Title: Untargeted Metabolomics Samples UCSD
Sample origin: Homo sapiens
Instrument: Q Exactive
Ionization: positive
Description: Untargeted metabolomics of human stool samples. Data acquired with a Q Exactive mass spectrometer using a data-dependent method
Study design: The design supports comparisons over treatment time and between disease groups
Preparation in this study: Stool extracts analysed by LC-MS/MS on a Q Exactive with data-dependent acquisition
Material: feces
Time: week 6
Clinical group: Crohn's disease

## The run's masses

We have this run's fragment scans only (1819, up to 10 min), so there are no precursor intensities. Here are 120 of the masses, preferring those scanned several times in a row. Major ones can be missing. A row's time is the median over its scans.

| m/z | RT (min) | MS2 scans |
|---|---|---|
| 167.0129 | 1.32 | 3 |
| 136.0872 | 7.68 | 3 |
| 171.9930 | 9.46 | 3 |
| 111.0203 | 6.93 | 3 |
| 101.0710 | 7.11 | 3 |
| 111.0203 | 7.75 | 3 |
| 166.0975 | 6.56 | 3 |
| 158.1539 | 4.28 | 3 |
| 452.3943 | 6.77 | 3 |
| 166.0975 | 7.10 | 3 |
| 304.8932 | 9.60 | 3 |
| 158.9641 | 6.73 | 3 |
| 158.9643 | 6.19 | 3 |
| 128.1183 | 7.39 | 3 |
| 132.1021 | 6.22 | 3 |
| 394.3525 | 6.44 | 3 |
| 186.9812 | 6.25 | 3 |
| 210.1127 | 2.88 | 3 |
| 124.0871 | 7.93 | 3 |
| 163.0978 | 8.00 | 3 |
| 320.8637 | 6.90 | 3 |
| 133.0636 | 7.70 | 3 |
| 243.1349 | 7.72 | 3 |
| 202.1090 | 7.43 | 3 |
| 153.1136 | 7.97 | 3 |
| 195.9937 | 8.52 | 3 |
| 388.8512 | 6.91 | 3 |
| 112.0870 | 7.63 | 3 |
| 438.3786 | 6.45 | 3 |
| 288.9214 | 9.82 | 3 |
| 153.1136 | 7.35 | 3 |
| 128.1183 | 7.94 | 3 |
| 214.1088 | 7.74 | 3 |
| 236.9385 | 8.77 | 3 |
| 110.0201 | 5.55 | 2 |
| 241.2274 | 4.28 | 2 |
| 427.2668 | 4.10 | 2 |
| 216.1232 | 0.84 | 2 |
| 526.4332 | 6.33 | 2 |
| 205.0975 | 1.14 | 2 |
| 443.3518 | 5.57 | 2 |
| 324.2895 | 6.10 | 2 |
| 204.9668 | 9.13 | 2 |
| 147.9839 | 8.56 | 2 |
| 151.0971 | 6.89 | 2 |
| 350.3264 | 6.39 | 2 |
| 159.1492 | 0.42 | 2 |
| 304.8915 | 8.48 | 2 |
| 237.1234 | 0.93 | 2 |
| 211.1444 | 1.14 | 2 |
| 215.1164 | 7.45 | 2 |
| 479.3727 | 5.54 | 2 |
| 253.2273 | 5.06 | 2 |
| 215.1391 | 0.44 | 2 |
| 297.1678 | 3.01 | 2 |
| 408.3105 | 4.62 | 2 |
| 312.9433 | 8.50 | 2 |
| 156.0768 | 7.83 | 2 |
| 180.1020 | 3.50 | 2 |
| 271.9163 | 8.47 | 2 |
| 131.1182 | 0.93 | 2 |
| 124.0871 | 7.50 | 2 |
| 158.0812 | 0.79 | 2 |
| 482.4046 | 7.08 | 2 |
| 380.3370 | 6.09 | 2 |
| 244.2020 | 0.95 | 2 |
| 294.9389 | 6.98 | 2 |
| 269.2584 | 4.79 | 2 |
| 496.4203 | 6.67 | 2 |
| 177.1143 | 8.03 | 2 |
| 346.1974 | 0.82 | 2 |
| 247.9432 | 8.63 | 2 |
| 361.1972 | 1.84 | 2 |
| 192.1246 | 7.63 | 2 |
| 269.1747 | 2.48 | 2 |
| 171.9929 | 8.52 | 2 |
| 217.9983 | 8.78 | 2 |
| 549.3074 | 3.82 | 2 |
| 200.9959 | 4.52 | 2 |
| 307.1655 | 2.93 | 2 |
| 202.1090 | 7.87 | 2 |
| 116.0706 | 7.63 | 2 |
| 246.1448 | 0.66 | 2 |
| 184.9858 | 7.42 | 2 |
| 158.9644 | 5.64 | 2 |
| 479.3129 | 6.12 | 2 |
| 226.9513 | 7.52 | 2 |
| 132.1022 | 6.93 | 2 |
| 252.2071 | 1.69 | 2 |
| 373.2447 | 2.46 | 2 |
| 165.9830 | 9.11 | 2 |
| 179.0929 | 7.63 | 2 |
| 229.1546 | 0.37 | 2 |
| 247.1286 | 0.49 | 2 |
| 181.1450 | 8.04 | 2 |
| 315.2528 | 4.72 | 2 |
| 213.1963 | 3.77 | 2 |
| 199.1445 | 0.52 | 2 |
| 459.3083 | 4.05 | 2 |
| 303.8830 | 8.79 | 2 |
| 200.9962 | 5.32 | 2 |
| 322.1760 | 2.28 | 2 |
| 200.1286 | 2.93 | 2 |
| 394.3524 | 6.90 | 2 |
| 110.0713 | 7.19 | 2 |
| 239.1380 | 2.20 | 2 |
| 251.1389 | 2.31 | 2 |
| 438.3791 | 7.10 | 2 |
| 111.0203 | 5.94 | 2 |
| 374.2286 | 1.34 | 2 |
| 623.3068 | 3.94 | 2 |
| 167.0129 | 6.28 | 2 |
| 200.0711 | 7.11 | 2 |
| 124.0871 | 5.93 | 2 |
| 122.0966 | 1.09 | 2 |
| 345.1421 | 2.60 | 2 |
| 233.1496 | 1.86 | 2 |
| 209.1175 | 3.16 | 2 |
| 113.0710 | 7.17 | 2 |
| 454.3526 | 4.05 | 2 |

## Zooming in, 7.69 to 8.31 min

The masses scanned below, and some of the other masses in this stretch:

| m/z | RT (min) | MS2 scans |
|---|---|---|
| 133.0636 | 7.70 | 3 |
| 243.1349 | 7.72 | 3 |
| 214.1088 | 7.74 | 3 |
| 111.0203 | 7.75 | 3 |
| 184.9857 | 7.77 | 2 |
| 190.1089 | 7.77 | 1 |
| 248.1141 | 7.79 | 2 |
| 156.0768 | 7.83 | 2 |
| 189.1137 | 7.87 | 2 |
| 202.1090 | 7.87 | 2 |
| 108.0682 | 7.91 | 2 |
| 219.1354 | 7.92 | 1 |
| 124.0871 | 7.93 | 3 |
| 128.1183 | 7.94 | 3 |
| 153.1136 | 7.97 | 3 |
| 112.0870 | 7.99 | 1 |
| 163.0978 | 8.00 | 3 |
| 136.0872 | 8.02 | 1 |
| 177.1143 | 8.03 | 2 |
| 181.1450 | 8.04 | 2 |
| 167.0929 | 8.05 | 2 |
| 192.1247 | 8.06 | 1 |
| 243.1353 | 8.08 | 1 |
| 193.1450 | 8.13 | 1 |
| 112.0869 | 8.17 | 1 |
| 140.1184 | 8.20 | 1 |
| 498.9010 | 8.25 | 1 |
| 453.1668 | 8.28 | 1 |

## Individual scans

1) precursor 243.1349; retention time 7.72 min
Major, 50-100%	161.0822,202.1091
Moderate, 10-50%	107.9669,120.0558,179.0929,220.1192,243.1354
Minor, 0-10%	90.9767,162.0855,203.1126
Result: Composition C12H15N6+; not identified further. Another ion of the same compound would help confirm this.
Assigned peaks:
m/z 243.1354 C12H15N6+ precursor
m/z 202.1091 C10H12N5+ (loss of C2H3N)
m/z 161.0822 C8H9N4+ (loss of C4H6N2)
m/z 120.0558 C6H6N3+

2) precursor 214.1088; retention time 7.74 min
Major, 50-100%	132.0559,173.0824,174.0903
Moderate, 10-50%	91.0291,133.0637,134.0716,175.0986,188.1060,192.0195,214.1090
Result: Composition C11H12N5+; not identified further.
Assigned peaks:
m/z 214.1090 C11H12N5+ precursor
m/z 188.1060 C10H12N4+•
m/z 175.0986 C9H11N4+ (loss of C2HN)
m/z 174.0903 C9H10N4+•
m/z 173.0824 C9H9N4+ (loss of C2H3N)
m/z 134.0716 C7H8N3+ (loss of C4H4N2)
m/z 133.0637 C7H7N3+•
m/z 132.0559 C7H6N3+ (loss of C4H6N2)
m/z 91.0291 C5H3N2+

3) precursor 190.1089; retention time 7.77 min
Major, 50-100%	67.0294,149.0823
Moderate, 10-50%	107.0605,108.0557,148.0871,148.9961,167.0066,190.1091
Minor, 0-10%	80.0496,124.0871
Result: Composition C9H12N5+; not identified further.
Assigned peaks:
m/z 190.1091 C9H12N5+ precursor
m/z 149.0823 C7H9N4+ (loss of C2H3N)
m/z 148.0871 C8H10N3+ (loss of CH2N2)
m/z 124.0871 C6H10N3+ (loss of C3H2N2)
m/z 108.0557 C5H6N3+ (loss of C4H6N2)
m/z 107.0605 C6H7N2+ (loss of C3H5N3)
m/z 80.0496 C5H6N+
m/z 67.0294 C3H3N2+

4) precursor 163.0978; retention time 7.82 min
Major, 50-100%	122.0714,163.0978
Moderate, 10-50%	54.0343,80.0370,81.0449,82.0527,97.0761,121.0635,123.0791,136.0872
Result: Composition C8H11N4+; not identified further.
Assigned peaks:
m/z 163.0978 C8H11N4+ precursor
m/z 136.0872 C7H10N3+ (loss of HCN)
m/z 123.0791 C6H9N3+•
m/z 122.0714 C6H8N3+ (loss of C2H3N)
m/z 121.0635 C6H7N3+•
m/z 97.0761 C5H9N2+ (loss of C3H2N2)
m/z 81.0449 C4H5N2+ (loss of C4H6N2)
m/z 80.0370 C4H4N2+•
m/z 54.0343 C3H4N+

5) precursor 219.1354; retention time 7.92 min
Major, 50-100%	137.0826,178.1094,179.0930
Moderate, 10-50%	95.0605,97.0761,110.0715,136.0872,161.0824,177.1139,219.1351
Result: Composition C10H15N6+; not identified further.
Assigned peaks:
m/z 219.1351 C10H15N6+ precursor
m/z 178.1094 C8H12N5+ (loss of C2H3N)
m/z 161.0824 C8H9N4+ (loss of C2H6N2)
m/z 137.0826 C6H9N4+ (loss of C4H6N2)
m/z 136.0872 C7H10N3+ (loss of C3H5N3)
m/z 110.0715 C5H8N3+
m/z 97.0761 C5H9N2+
m/z 95.0605 C5H7N2+

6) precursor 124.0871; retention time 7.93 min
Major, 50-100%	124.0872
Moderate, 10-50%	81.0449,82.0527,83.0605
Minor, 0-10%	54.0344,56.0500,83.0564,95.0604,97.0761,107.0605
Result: Composition C6H10N3+; not identified further.
Assigned peaks:
m/z 124.0872 C6H10N3+ precursor
m/z 107.0605 C6H7N2+ (loss of NH3)
m/z 97.0761 C5H9N2+ (loss of HCN)
m/z 95.0604 C5H7N2+ (loss of CH3N)
m/z 83.0605 C4H7N2+ (loss of C2H3N)
m/z 81.0449 C4H5N2+ (loss of C2H5N)
m/z 56.0500 C3H6N+ (loss of C3H4N2)
m/z 54.0344 C3H4N+ (loss of C3H6N2)

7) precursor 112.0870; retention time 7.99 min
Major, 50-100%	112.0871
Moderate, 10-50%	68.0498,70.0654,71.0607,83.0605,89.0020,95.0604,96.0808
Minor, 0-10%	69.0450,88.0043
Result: Composition C5H10N3+; not identified further.
Assigned peaks:
m/z 112.0871 C5H10N3+ precursor
m/z 95.0604 C5H7N2+ (loss of NH3)
m/z 83.0605 C4H7N2+ (loss of CH3N)
m/z 71.0607 C3H7N2+ (loss of C2H3N)
m/z 70.0654 C4H8N+ (loss of CH2N2)
m/z 69.0450 C3H5N2+ (loss of C2H5N)
m/z 68.0498 C4H6N+ (loss of CH4N2)

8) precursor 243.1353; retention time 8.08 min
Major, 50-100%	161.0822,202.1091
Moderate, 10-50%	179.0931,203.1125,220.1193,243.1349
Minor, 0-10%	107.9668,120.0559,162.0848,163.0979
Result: Composition C12H15N6+; not identified further. Another ion of the same compound would help confirm this.
Assigned peaks:
m/z 243.1349 C12H15N6+ precursor
m/z 202.1091 C10H12N5+ (loss of C2H3N)
m/z 163.0979 C8H11N4+ (loss of C4H4N2)
m/z 161.0822 C8H9N4+ (loss of C4H6N2)
m/z 120.0559 C6H6N3+

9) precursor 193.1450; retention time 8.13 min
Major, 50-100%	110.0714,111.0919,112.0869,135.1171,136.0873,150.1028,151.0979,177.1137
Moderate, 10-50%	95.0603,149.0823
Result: Composition C10H17N4+; not identified further. Another ion of the same compound would help confirm this.
Assigned peaks:
m/z 151.0979 C7H11N4+ (loss of C3H6)
m/z 150.1028 C8H12N3+ (loss of C2H5N)
m/z 149.0823 C7H9N4+ (loss of C3H8)
m/z 136.0873 C7H10N3+ (loss of C3H7N)
m/z 112.0869 C5H10N3+ (loss of C5H7N)
m/z 111.0919 C6H11N2+ (loss of C4H6N2)
m/z 110.0714 C5H8N3+ (loss of C5H9N)
m/z 95.0603 C5H7N2+ (loss of C5H10N2)

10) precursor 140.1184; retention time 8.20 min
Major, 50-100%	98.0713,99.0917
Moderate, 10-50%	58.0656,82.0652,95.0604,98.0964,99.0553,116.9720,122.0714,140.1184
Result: Composition C7H14N3+; not identified further.
Assigned peaks:
m/z 140.1184 C7H14N3+ precursor
m/z 99.0917 C5H11N2+ (loss of C2H3N)
m/z 98.0964 C6H12N+ (loss of CH2N2)
m/z 98.0713 C4H8N3+ (loss of C3H6)
m/z 95.0604 C5H7N2+ (loss of C2H7N)
m/z 82.0652 C5H8N+ (loss of C2H6N2)
m/z 58.0656 C3H8N+ (loss of C4H6N2)

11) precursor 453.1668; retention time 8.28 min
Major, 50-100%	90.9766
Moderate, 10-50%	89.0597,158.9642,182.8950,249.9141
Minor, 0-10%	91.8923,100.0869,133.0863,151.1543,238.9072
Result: Small ions: 133.0863 C6H13O3+, 100.0869 C4H10N3+, 89.0597 C4H9O2+.

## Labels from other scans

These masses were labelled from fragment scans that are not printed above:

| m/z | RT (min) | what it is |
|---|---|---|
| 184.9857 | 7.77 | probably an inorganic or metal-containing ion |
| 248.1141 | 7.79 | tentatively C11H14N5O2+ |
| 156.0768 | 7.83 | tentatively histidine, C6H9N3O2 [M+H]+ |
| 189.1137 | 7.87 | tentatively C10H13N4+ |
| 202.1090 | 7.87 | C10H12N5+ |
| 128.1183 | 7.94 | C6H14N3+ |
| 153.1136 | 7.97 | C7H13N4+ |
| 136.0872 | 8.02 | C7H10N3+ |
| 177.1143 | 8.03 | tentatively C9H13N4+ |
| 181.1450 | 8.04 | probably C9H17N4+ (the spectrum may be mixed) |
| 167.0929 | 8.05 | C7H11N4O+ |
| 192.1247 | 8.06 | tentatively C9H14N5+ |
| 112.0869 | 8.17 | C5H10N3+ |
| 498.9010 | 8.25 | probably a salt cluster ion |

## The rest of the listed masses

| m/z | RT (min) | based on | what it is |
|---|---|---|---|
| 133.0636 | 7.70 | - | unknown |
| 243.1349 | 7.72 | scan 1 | probably C12H15N6+ |
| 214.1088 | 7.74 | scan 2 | C11H12N5+ |
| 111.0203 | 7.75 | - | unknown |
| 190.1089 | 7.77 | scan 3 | C9H12N5+ |
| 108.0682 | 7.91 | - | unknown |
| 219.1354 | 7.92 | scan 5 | C10H15N6+ |
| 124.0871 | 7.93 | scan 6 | C6H10N3+ |
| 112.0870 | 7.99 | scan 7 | C5H10N3+ |
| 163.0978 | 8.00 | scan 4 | C8H11N4+ |
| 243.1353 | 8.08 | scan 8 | probably C12H15N6+ |
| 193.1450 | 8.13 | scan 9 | probably C10H17N4+ |
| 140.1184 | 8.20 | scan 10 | C7H14N3+ |
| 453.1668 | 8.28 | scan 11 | unknown |